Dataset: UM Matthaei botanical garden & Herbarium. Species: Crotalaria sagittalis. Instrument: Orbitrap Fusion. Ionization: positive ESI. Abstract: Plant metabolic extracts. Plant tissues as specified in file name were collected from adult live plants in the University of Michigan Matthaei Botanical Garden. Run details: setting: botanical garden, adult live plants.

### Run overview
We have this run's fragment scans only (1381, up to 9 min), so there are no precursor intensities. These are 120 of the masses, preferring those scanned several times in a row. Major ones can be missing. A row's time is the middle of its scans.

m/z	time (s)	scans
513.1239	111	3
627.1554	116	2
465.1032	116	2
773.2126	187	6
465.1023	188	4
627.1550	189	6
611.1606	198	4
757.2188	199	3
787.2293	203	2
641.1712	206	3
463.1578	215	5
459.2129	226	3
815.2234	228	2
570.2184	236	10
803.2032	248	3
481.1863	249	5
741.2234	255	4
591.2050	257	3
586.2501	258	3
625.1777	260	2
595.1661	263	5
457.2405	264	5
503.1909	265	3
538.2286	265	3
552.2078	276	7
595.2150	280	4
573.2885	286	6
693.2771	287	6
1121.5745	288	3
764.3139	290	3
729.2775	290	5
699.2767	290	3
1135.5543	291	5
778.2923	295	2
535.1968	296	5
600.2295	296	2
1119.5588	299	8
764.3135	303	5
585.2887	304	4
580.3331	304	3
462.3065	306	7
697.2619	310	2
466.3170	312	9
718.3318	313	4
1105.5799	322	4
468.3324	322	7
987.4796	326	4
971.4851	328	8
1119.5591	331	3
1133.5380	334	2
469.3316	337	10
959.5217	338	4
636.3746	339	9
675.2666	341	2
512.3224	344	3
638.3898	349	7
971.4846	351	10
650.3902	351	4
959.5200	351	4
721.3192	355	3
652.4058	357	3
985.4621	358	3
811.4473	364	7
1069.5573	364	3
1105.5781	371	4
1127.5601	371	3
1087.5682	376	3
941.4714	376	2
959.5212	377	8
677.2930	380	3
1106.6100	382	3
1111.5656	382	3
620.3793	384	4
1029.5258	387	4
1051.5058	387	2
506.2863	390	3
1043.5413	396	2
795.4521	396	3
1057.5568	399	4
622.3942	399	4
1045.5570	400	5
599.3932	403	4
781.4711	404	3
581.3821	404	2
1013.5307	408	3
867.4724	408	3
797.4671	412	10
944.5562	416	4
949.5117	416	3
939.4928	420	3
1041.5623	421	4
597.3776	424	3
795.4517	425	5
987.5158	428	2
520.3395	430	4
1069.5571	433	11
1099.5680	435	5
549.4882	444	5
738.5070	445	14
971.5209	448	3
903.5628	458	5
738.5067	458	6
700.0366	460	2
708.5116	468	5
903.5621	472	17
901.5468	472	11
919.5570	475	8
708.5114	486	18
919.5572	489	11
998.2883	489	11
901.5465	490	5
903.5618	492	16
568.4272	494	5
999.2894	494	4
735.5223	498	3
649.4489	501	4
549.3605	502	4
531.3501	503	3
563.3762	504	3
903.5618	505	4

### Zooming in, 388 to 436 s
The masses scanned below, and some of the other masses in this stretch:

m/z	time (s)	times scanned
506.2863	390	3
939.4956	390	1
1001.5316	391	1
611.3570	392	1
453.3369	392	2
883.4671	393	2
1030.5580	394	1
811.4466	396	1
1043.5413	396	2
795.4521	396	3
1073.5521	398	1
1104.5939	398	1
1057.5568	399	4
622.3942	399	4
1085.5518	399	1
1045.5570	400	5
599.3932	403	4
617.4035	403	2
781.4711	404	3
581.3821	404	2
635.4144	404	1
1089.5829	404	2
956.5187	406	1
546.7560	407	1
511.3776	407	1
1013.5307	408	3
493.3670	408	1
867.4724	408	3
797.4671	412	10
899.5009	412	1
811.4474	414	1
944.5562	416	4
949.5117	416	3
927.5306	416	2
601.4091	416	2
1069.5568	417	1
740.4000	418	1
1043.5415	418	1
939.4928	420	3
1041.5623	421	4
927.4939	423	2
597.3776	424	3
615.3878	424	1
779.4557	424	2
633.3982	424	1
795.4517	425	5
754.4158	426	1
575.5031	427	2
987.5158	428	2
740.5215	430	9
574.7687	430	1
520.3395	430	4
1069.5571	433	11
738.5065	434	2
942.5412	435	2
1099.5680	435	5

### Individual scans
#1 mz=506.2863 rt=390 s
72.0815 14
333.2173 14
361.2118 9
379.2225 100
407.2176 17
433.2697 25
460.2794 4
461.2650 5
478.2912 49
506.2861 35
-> Neutral losses: CO to 478.2912. Best ion formula, uncertain: C26H40N3O7+. Estimated probability 0.51.

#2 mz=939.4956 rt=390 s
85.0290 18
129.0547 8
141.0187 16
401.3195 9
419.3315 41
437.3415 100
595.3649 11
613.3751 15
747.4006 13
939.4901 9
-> Peaks explained: 437.3415 C30H45O2+, 419.3315 C30H43O+, 85.0290 C4H5O2+. Composition C48H75O18+; not identified further. Estimated probability 0.98.

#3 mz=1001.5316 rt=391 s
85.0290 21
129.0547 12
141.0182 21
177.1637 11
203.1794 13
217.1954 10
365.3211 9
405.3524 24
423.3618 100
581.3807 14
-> Likely formula C50H80O20 ([M+H]+, ion C50H81O20+). Estimated probability 0.96.

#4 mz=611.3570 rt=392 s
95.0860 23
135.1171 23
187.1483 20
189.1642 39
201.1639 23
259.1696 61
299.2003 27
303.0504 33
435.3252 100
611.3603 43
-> Composition C36H51O8+; not identified further. Estimated probability 0.93.

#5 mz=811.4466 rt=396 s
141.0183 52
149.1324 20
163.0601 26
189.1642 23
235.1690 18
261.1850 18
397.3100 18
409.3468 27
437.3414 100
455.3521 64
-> Fragment formulas: 455.3521 C30H47O3+, 437.3414 C30H45O2+. Level 3: related to the [M+H]+ ion of (3beta,5xi,9xi)-3-{[2-O-(beta-D-Glucopyranosyl)-beta-D-glucopyranosyl]oxy}-23-hydroxyolean-12-en-28-oic acid, CC1(C)CCC2(C(=O)O)CCC3(C)C(=CCC4C5(C)CCC(OC6OC(CO)C(O)C(O)C6OC6OC(CO)C(O)C(O)C6O)C(C)(CO)C5CCC43C)C2C1, with +O -H2 (+13.9793 Da). Ion C42H67O15+, neutral C42H66O15. Treat the relationship as a lead only.

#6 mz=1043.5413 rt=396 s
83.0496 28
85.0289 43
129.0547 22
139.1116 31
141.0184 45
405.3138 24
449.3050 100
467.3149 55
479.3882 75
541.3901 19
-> Assigned ions: 479.3882 C33H51O2+, 467.3149 C30H43O4+, 449.3050 C30H41O3+. [M+H]+ of C52H82O21; a weak lead is CC(=O)OC1CC(C)(C)CC2C3=CCC4C5(C)CCC(OC6OC(C(=O)O)C(O)C(OC7OC(C)C(O)C(O)C7O)C6OC6OC(CO)C(O)C(O)C6O)C(C)(C)C5CCC4(C)C3(C)CC(OC(C)=O)C12CO or something close to it. Estimated probability 0.50.

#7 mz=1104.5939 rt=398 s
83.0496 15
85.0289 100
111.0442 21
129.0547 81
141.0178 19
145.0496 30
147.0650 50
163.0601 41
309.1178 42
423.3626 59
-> Assigned ions: 129.0547 C6H9O3+, 85.0289 C4H5O2+. Likely formula C54H86O22 ([M+NH4]+, ion C54H90NO22+). Estimated probability 0.99.
Candidates for C54H86O22 [M+NH4]+, with the chance of each: CC1OC(OC2C(OC3C(O)C(C(=O)O)OC(OC4CCC5(C)C(CCC6(C)C5CC=C5C7CC(C)(C)CCC7(C=O)CCC56C)C4(C)C)C3OC3OC(CO)C(O)C(O)C3O)OC(CO)C(O)C2O)C(O)C(O)C1O (in silico): 0.07; CC1OC(OC2C(CO)OC(OC(=O)C34CCC(C)(C)CC3C3=CCC5C6(C)CCC(OC7OC(C(=O)O)C(O)C(OC8OC(C)C(O)C(O)C8O)C7O)C(C)(C)C6CCC5(C)C3(C)CC4)C(O)C2O)C(O)C(O)C1O: 0.04; CC1OC(OC2C(OC3C(OC4CCC5(C)C(CCC6(C)C5CC=C5C7CC(C)(C)CC(=O)C7(C)CCC56C)C4(C)C)OC(C(=O)O)C(O)C3O)OC(CO)C(O)C2OC2OC(CO)C(O)C(O)C2O)C(O)C(O)C1O: 0.03; something else: 0.86

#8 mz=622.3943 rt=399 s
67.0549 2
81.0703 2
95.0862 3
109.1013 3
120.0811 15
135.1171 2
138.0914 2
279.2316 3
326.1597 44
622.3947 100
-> Small ions: 138.0914 C8H12NO+, 120.0811 C8H10N+, 109.1013 C8H13+, 95.0862 C7H11+, 81.0703 C6H9+. Commonly read as 120.0811 (phenylalanine immonium), though other structures fit. Tentative formulas, best first: C34H56NO9+, score 0.68.

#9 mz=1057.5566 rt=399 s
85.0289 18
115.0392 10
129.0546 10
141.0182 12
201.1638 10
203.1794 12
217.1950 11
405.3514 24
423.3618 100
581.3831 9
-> Composition C53H85O21+; not identified further. Estimated probability 0.94.

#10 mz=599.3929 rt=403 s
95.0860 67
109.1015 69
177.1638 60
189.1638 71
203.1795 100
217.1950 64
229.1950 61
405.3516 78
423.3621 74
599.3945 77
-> Assigned product ions: 423.3621 C30H47O+, 405.3516 C30H45+, 203.1795 C15H23+, 189.1638 C14H21+. Composition C36H55O7+; not identified further. Estimated probability 1.00.

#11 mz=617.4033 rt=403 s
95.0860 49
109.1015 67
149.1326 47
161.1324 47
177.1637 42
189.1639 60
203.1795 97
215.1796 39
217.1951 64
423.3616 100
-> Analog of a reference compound (CC(=O)OCC1(C)C(OC(C)=O)CCC2(C)CC3CCC4=C(CC(=O)C5C4(C)CCC(OC(C)=O)C5(C)C)CC3(C)CC21); mass difference +18.0106, +H2O. Ion formula C36H57O8+. Suggests water added: a hydrated form, or a less dehydrated ion of the same compound. The link is tentative.

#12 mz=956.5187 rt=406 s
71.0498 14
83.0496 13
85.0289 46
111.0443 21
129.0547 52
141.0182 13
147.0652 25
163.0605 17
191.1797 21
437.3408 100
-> Fragments: 437.3408 C30H45O2+, 147.0652 C6H11O4+, 129.0547 C6H9O3+, 85.0289 C4H5O2+. Likely formula C48H74O18 ([M+NH4]+, ion C48H78NO18+). Estimated probability 0.98.

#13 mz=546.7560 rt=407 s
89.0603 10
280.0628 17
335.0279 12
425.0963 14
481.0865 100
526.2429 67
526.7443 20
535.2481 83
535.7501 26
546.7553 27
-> Small ions: 89.0603 C4H9O2+.

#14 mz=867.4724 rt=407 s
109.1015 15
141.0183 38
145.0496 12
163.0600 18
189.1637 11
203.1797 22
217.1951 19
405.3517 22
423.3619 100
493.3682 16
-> Assigned ions: 423.3619 C30H47O+, 405.3517 C30H45+, 141.0183 C6H5O4+. Composition C45H71O16+; not identified further. Estimated probability 0.93.

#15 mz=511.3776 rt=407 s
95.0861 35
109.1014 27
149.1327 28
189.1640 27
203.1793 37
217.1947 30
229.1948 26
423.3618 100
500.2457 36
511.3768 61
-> Composition C33H51O4+; not identified further. Estimated probability 0.99.

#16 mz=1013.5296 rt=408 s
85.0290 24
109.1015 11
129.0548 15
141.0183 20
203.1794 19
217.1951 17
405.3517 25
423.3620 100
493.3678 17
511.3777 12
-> Peaks explained: 423.3620 C30H47O+, 405.3517 C30H45+. Composition C51H81O20+; not identified further. Estimated probability 0.93.
Candidates for C51H80O20 [M+H]+, with the chance of each: CC1OC(OC2C(OC3C(OC4CCC5(C)C(CCC6(C)C5CC=C5C7CC(C)(C)CC(OC=CC(=O)O)C7(C)CCC56C)C4(C)CO)OC(C(=O)O)C(O)C3O)OC(CO)C(O)C2O)C(O)C(O)C1O: 0.20; something else: 0.80

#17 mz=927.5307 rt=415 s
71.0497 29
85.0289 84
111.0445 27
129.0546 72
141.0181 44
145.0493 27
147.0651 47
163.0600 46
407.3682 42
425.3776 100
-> Assigned ions: 425.3776 C30H49O+, 85.0289 C4H5O2+. CC1OC(OC2C(OC3C(OC4CCC5(C)C(CCC6(C)C5CC=C5C7CC(C)(C)CC(O)C7(C)CCC56C)C4(C)C)OC(C(=O)O)C(O)C3O)OC(CO)C(O)C2O)C(O)C(O)C1O or a close isomer (C48H78O17, [M+H]+). Estimated probability 0.91.
Candidates for C48H78O17 [M+H]+, with the chance of each: CC1OC(OC2C(OC3C(OC4CCC5(C)C(CCC6(C)C5CC=C5C7CC(C)(C)CC(O)C7(C)CCC56C)C4(C)C)OC(C(=O)O)C(O)C3O)OC(CO)C(O)C2O)C(O)C(O)C1O: 0.26; something else: 0.74

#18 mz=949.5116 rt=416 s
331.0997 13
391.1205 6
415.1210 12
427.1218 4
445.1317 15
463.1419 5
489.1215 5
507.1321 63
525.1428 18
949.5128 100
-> Appears at about the same time as scan 17, and the two masses fit one molecule, C48H78O17, as [M+H]+ there and [M+Na]+ here. Level 3: C48H78O17 | [M+Na]+ | CC1OC(OC2C(OC3C(OC4CCC5(C)C(CCC6(C)C5CC=C5C7CC(C)(C)CC(O)C7(C)CCC56C)C4(C)C)OC(C(=O)O)C(O)C3O)OC(CO)C(O)C2O)C(O)C(O)C1O or isomer

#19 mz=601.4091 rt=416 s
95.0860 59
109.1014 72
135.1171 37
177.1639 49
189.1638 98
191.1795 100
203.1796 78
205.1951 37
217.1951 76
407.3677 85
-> Composition C36H57O7+; not identified further. Estimated probability 0.99.
Candidates, with the chance of each: CC1(C)CCC2(C(=O)OC3OC(CO)C(O)C(O)C3O)CCC3(C)C(=CCC4C5(C)CCC(O)C(C)(C)C5CCC43C)C2C1 as [M+H-H2O]+: 0.26; Vitalboside A, CC1(C)CCC2(C(=O)O)CCC3(C)C(=CCC4C5(C)CCC(OC6OC(CO)C(O)C(O)C6O)C(C)(C)C5CCC43C)C2C1 as [M+H-H2O]+: 0.03; CC1(C)CCC2(C(=O)O)C(O)CC3(C)C(=CCC4C5(C)CCC(OC(=O)CC(C)(C)C(=O)O)C(C)(C)C5CCC43C)C2C1 as [M+H]+: 0.03; something else: 0.68

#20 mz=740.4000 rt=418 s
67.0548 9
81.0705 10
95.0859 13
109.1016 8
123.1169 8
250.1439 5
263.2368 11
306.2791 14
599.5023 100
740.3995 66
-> Small ions: 123.1169 C9H15+, 109.1016 C8H13+, 95.0859 C7H11+, 81.0705 C6H9+, 67.0548 C5H7+.

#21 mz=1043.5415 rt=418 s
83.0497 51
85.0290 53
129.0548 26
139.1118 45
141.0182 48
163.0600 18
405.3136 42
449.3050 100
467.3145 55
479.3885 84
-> [M+H]+ of C52H82O21; a weak lead is CC(=O)OC1CC(C)(C)CC2C3=CCC4C5(C)CCC(OC6OC(C(=O)O)C(O)C(OC7OC(C)C(O)C(O)C7O)C6OC6OC(CO)C(O)C(O)C6O)C(C)(C)C5CCC4(C)C3(C)CC(OC(C)=O)C12CO or something close to it. Estimated probability 0.50.

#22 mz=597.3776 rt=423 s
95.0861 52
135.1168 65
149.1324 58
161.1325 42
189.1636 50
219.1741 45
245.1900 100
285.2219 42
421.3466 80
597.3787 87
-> Assigned product ions: 421.3466 C30H45O+, 245.1900 C17H25O+, 219.1741 C15H23O+, 189.1636 C14H21+, 135.1168 C10H15+, 95.0861 C7H11+. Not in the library, but it fragments like a known compound (CC(=O)OCC1(C)C(OC(C)=O)CCC2(C)CC3CCC4C(=CC(=O)C5C(C)(C)C(OC(C)=O)CCC45C)CC3(C)CC21) offset by -2.0157 = -H2. Formula C36H52O7, [M+H]+. The formula is firmer than the structure.

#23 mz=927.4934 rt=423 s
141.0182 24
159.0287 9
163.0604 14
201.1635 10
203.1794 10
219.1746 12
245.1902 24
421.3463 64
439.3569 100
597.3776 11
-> Assigned ions: 439.3569 C30H47O2+, 421.3463 C30H45O+, 245.1902 C17H25O+, 141.0182 C6H5O4+. Likely formula C47H74O18 ([M+H]+, ion C47H75O18+). Estimated probability 0.92.

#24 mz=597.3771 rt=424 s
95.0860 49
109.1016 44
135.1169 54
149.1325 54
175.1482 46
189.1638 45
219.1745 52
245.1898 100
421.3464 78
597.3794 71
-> Level 3: related to the [M+H]+ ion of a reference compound, CC(=O)OCC1(C)C(OC(C)=O)CCC2(C)CC3CCC4=C(CC(=O)C5C4(C)CCC(OC(C)=O)C5(C)C)CC3(C)CC21, with -H2 (-2.0157 Da). Formula C36H52O7, [M+H]+. Treat the relationship as a lead only.

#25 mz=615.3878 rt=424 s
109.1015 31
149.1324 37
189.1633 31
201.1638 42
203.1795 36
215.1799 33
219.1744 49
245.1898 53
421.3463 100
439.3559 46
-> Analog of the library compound (CC(=O)OCC1(C)C(OC(C)=O)CCC2(C)CC3CCC4=C(CC(=O)C5C4(C)CCC(OC(C)=O)C5(C)C)CC3(C)CC21); mass difference +15.9949, +O. Formula C36H54O8, [M+H]+. Treat the relationship as a lead only.

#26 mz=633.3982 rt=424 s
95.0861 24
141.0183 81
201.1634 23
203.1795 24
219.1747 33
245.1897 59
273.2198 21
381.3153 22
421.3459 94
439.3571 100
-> Fragment formulas: 439.3571 C30H47O2+, 421.3459 C30H45O+. Composition C36H57O9+; not identified further. Estimated probability 0.94.

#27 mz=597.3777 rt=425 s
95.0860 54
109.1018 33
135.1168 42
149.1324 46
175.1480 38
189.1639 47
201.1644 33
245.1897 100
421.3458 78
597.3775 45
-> Comes out with scan 25, and the two masses fit one molecule, C36H54O8, as [M+H]+ there and [M+H-H2O]+ here. So this ion is probably C36H53O7+.

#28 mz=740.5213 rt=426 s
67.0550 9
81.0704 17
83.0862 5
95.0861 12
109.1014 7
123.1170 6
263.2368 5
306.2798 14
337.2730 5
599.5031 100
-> phosphatidylethanolamine; PE 36:4; C41H74NO8P; [M+H]+.

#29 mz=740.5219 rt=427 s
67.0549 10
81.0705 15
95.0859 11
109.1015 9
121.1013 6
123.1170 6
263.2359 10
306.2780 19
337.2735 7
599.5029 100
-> [M+H]+ of PE 36:4, C41H74NO8P (rule-based lipid annotation).

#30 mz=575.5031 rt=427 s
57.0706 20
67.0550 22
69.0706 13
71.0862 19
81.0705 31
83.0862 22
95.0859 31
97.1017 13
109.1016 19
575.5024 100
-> Likely formula C37H68O5 ([M+H-H2O]+, ion C37H67O4+). Estimated probability 0.92.

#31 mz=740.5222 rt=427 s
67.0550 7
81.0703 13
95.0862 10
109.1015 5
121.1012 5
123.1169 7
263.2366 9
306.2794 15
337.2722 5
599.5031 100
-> Assigned product ions: 599.5031 C39H67O4+, 306.2794 C20H36NO+, 95.0862 C7H11+, 81.0703 C6H9+. phosphatidylethanolamine; PE 36:4; C41H74NO8P; [M+H]+.

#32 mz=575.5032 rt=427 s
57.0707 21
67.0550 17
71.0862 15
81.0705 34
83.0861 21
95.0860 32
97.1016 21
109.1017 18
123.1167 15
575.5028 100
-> Peaks explained: 95.0860 C7H11+, 81.0705 C6H9+. Likely formula C37H68O5 ([M+H-H2O]+, ion C37H67O4+). Estimated probability 0.93.

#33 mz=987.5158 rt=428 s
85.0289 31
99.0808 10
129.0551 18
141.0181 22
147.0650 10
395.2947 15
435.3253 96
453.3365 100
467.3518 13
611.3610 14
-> Likely formula C49H78O20 ([M+H]+, ion C49H79O20+). Estimated probability 0.99.

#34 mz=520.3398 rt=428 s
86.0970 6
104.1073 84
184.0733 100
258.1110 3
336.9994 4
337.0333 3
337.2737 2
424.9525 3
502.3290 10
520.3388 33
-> Fragment formulas: 502.3290 C26H49NO6P+, 184.0733 C5H15NO4P+, 104.1073 C5H14NO+, 86.0970 C5H12N+. Lipid: LPC 18:2 (C26H50NO7P, [M+H]+).

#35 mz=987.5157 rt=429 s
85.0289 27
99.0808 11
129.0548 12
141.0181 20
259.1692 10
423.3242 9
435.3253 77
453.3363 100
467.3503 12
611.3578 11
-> Fragment formulas: 453.3363 C30H45O3+, 435.3253 C30H43O2+. Likely formula C49H78O20 ([M+H]+, ion C49H79O20+). Estimated probability 0.98. Likely class: Organooxygen compounds.

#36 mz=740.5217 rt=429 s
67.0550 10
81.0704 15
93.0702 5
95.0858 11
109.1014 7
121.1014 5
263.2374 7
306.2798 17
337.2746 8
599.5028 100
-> Level 3: PE 36:4 | C41H74NO8P | [M+H]+. Only the total of carbons and double bonds is known.

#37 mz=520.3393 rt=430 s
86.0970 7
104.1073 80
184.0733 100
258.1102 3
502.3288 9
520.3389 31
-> [M+H]+ of LPC 18:2, C26H50NO7P (rule-based lipid annotation). Double-bond position and branching are not determined.

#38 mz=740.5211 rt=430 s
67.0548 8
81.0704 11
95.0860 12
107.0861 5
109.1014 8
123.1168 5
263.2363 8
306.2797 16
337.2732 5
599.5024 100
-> Fragments: 599.5024 C39H67O4+, 306.2797 C20H36NO+, 95.0860 C7H11+. Level 3: PE 36:4 | C41H74NO8P | [M+H]+.

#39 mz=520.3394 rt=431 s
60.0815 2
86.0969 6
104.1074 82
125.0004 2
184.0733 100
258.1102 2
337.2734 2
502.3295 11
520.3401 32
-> Assigned ions: 502.3295 C26H49NO6P+, 184.0733 C5H15NO4P+, 104.1074 C5H14NO+, 86.0969 C5H12N+. Fragments are those of a lysophosphatidylcholine. Mass fits LPC 18:2, C26H50NO7P, as [M+H]+.

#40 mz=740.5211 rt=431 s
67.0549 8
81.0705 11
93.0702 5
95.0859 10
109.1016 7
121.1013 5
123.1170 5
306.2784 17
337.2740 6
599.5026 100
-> [M+H]+ of PE 36:4, C41H74NO8P (rule-based lipid annotation).

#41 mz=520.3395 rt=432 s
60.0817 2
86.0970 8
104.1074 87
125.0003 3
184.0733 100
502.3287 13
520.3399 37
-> Assigned product ions: 502.3287 C26H49NO6P+, 184.0733 C5H15NO4P+, 104.1074 C5H14NO+. Level 3: LPC 18:2 | C26H50NO7P | [M+H]+.

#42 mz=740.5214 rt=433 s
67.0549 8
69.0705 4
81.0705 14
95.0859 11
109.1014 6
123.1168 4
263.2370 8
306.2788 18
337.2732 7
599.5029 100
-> Peaks explained: 599.5029 C39H67O4+, 306.2788 C20H36NO+, 263.2370 C18H31O+, 95.0859 C7H11+, 81.0705 C6H9+, 67.0549 C5H7+. Level 3: PE 36:4 | C41H74NO8P | [M+H]+.

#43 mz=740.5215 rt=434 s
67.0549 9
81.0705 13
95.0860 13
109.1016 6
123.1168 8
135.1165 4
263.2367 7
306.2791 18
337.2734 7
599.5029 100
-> PE 36:4, C41H74NO8P, [M+H]+; phosphatidylethanolamine by its class-specific fragments.

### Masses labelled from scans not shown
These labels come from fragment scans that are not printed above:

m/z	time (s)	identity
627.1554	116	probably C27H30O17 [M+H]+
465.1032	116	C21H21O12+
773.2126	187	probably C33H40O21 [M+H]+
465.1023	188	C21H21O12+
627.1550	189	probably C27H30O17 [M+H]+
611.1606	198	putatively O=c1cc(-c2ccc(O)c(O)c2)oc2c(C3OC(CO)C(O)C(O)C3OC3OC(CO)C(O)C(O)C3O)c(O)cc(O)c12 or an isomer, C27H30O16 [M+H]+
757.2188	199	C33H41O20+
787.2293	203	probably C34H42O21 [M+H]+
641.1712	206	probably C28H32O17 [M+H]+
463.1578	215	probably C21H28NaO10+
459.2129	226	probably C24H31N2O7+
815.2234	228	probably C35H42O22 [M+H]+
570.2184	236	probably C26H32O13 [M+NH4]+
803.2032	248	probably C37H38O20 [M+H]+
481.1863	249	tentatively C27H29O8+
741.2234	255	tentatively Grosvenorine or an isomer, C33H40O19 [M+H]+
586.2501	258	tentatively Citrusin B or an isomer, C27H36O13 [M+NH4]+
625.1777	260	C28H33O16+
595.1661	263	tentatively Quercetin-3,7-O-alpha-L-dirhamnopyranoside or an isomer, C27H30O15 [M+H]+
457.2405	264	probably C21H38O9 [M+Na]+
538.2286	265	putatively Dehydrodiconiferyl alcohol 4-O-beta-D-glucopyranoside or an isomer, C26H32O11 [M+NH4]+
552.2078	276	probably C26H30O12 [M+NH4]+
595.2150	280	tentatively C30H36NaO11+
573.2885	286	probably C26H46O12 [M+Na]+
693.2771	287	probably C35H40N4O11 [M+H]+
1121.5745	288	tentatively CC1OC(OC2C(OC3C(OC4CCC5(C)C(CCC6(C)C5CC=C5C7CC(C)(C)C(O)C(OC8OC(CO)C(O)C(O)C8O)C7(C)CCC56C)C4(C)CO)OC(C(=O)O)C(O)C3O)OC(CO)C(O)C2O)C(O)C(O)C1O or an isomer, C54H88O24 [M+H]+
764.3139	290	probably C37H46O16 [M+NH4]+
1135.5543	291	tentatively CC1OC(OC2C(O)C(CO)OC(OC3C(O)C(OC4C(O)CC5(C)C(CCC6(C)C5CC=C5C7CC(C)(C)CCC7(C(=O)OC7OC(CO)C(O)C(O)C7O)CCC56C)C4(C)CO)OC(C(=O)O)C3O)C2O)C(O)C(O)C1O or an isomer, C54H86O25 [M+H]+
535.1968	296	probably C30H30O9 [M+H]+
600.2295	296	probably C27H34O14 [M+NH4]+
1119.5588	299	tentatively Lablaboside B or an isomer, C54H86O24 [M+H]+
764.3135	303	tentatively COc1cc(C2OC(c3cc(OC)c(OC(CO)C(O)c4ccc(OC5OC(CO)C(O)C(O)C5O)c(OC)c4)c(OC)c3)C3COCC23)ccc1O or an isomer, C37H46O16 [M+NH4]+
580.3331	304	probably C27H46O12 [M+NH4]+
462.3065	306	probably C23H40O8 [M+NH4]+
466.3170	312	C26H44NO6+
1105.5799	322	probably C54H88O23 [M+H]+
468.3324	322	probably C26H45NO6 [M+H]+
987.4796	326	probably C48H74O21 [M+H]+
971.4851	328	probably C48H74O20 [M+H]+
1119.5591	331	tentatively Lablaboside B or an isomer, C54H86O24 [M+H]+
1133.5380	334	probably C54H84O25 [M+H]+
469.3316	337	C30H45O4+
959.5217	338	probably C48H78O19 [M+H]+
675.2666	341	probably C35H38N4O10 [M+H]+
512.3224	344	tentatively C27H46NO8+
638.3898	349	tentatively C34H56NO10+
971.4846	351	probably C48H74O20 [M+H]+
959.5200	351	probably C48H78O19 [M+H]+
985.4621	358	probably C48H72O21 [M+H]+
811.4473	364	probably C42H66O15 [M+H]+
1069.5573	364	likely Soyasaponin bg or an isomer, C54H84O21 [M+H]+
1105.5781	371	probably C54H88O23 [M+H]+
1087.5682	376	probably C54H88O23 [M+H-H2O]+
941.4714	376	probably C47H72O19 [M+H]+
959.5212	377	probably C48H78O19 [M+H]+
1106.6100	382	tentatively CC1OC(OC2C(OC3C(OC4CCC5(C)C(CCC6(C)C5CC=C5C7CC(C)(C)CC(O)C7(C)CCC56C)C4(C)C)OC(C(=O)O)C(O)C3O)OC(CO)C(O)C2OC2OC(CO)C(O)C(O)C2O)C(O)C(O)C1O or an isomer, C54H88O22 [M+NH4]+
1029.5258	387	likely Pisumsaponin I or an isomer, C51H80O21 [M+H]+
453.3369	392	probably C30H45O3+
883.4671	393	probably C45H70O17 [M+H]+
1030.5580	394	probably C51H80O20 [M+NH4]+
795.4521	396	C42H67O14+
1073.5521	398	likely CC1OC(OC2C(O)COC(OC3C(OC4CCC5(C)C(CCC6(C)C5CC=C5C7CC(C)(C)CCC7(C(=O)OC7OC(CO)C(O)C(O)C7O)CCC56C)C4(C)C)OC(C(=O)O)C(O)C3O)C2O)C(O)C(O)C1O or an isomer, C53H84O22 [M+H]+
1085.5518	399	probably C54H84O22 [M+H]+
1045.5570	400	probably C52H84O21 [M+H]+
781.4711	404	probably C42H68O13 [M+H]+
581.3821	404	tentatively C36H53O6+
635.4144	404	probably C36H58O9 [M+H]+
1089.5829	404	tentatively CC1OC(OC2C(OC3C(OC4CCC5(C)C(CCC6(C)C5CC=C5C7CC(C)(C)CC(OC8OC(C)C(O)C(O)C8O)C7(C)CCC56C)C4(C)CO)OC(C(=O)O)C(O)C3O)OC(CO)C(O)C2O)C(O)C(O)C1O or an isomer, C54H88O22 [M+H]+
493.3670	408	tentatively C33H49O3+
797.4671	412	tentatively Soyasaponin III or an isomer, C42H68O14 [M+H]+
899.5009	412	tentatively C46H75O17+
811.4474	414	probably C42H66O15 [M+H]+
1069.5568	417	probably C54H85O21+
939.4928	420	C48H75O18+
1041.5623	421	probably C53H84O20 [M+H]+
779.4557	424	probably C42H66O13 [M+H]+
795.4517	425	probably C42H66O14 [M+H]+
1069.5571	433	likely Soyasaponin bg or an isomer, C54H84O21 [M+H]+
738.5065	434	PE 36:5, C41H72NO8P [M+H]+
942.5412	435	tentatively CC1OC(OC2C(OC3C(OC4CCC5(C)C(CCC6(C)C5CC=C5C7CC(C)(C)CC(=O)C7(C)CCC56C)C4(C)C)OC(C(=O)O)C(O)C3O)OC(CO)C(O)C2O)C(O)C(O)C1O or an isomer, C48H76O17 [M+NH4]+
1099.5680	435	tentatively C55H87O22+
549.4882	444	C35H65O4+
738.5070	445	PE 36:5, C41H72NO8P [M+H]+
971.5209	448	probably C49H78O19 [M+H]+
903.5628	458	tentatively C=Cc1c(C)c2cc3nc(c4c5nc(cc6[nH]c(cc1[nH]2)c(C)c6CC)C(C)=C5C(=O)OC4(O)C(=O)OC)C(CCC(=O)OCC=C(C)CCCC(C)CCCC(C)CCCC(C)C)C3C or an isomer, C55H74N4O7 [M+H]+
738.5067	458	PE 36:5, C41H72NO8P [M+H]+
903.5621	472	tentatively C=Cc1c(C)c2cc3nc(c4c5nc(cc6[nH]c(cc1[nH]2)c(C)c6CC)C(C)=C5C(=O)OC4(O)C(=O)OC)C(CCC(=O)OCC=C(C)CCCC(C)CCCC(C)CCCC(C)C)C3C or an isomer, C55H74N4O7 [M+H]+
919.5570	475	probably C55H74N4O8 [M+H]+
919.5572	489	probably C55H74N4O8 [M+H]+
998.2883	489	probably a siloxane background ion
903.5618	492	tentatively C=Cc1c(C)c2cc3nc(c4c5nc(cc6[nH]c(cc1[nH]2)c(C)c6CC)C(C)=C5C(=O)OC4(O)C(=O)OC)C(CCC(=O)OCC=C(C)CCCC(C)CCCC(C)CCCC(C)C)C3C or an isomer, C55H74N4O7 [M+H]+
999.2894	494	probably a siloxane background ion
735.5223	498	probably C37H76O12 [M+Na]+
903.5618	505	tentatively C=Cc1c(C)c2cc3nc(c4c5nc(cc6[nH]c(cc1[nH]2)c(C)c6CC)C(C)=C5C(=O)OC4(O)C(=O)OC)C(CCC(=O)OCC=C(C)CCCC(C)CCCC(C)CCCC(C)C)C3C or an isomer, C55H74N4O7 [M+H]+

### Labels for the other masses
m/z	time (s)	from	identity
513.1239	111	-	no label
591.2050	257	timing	probably [M+Na]+ of the molecule that gives 586.2501 (tentatively Citrusin B or an isomer)
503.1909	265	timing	probably [M+H-H2O]+ of the molecule that gives 538.2286 (C26H32O11)
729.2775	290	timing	probably [M+H-H2O]+ of the molecule that gives 764.3139 (C37H46O16)
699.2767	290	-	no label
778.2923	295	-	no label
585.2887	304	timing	probably [M+Na]+ of the molecule that gives 580.3331 (C27H46O12)
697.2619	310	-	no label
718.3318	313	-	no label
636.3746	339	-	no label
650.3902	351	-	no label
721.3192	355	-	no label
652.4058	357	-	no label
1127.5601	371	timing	probably [M+Na]+ of the molecule that gives 1105.5781 (C54H88O23)
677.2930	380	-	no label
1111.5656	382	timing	probably [M+Na]+ of the molecule that gives 1106.6100 (C54H88O22)
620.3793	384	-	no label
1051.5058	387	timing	probably [M+Na]+ of the molecule that gives 1029.5258 (likely Pisumsaponin I or an isomer)
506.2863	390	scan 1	tentatively C26H40N3O7+
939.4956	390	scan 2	C48H75O18+
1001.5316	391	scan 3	probably C50H80O20 [M+H]+
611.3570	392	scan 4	C36H51O8+
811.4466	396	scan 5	probably C42H66O15 [M+H]+
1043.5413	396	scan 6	tentatively CC(=O)OC1CC(C)(C)CC2C3=CCC4C5(C)CCC(OC6OC(C(=O)O)C(O)C(OC7OC(C)C(O)C(O)C7O)C6OC6OC(CO)C(O)C(O)C6O)C(C)(C)C5CCC4(C)C3(C)CC(OC(C)=O)C12CO or an isomer, C52H82O21 [M+H]+
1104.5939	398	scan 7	probably C54H86O22 [M+NH4]+
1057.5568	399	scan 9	C53H85O21+
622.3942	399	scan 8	no label
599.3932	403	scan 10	C36H55O7+
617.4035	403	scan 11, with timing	probably [M+H-H2O]+ of the molecule that gives 635.4144 (C36H58O9)
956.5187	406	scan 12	probably C48H74O18 [M+NH4]+
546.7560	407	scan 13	no label
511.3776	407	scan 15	C33H51O4+
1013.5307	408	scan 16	C51H81O20+
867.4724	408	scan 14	C45H71O16+
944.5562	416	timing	probably [M+NH4]+ of the molecule that gives 927.5306 (C48H78O17)
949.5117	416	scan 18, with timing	probably [M+Na]+ of the molecule that gives 927.5306 (C48H78O17)
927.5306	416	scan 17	CC1OC(OC2C(OC3C(OC4CCC5(C)C(CCC6(C)C5CC=C5C7CC(C)(C)CC(O)C7(C)CCC56C)C4(C)C)OC(C(=O)O)C(O)C3O)OC(CO)C(O)C2O)C(O)C(O)C1O or an isomer, C48H78O17 [M+H]+
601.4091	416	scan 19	C36H57O7+
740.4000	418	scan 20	no label
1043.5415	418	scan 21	tentatively CC(=O)OC1CC(C)(C)CC2C3=CCC4C5(C)CCC(OC6OC(C(=O)O)C(O)C(OC7OC(C)C(O)C(O)C7O)C6OC6OC(CO)C(O)C(O)C6O)C(C)(C)C5CCC4(C)C3(C)CC(OC(C)=O)C12CO or an isomer, C52H82O21 [M+H]+
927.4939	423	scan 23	probably C47H74O18 [M+H]+
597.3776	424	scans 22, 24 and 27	probably C36H52O7 [M+H]+
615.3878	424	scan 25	probably C36H54O8 [M+H]+
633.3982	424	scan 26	C36H57O9+
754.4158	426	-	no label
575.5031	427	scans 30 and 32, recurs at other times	probably C37H68O5 [M+H-H2O]+ (perhaps background, or a peak's tail)
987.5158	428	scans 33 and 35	probably C49H78O20 [M+H]+
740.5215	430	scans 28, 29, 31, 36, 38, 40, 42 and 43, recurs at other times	PE 36:4, C41H74NO8P [M+H]+ (perhaps background, or a peak's tail)
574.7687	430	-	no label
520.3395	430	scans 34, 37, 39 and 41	LPC 18:2, C26H50NO7P [M+H]+
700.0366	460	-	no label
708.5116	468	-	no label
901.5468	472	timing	probably [M+H-H2O]+ of the molecule that gives 919.5570 (C55H74N4O8)
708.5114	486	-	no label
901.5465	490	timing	probably [M+H-H2O]+ of the molecule that gives 919.5572 (C55H74N4O8)
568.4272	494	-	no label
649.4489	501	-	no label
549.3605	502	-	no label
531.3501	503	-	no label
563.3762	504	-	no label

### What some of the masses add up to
- At 258 s, 2 masses probably come from one molecule, tentatively Citrusin B or an isomer (C27H36O13): 586.2501 [M+NH4]+ and 591.2050 [M+Na]+.
- At 265 s, 2 masses probably come from one molecule, putatively Dehydrodiconiferyl alcohol 4-O-beta-D-glucopyranoside or an isomer (C26H32O11): 538.2286 [M+NH4]+ and 503.1909 [M+H-H2O]+.
- At 290 s, 2 masses probably come from one molecule, C37H46O16: 764.3139 [M+NH4]+ and 729.2775 [M+H-H2O]+.
- At 304 s, 2 masses probably come from one molecule, C27H46O12: 580.3331 [M+NH4]+ and 585.2887 [M+Na]+.
- At 371 s, 2 masses probably come from one molecule, C54H88O23: 1105.5781 [M+H]+ and 1127.5601 [M+Na]+.
- At 382 s, 2 masses probably come from one molecule, tentatively CC1OC(OC2C(OC3C(OC4CCC5(C)C(CCC6(C)C5CC=C5C7CC(C)(C)CC(O)C7(C)CCC56C)C4(C)C)OC(C(=O)O)C(O)C3O)OC(CO)C(O)C2OC2OC(CO)C(O)C(O)C2O)C(O)C(O)C1O or an isomer (C54H88O22): 1106.6100 [M+NH4]+ and 1111.5656 [M+Na]+.
- At 387 s, 2 masses probably come from one molecule, likely Pisumsaponin I or an isomer (C51H80O21): 1029.5258 [M+H]+ and 1051.5058 [M+Na]+.
- At 404 s, 2 masses probably come from one molecule, C36H58O9: 635.4144 [M+H]+ and 617.4035 [M+H-H2O]+.
- At 416 s, 3 masses probably come from one molecule, CC1OC(OC2C(OC3C(OC4CCC5(C)C(CCC6(C)C5CC=C5C7CC(C)(C)CC(O)C7(C)CCC56C)C4(C)C)OC(C(=O)O)C(O)C3O)OC(CO)C(O)C2O)C(O)C(O)C1O or an isomer (C48H78O17): 927.5306 [M+H]+, 949.5117 [M+Na]+ and 944.5562 [M+NH4]+.
- At 475 s, 2 masses probably come from one molecule, C55H74N4O8: 919.5570 [M+H]+ and 901.5468 [M+H-H2O]+.
- At 489 s, 2 masses probably come from one molecule, C55H74N4O8: 919.5572 [M+H]+ and 901.5465 [M+H-H2O]+.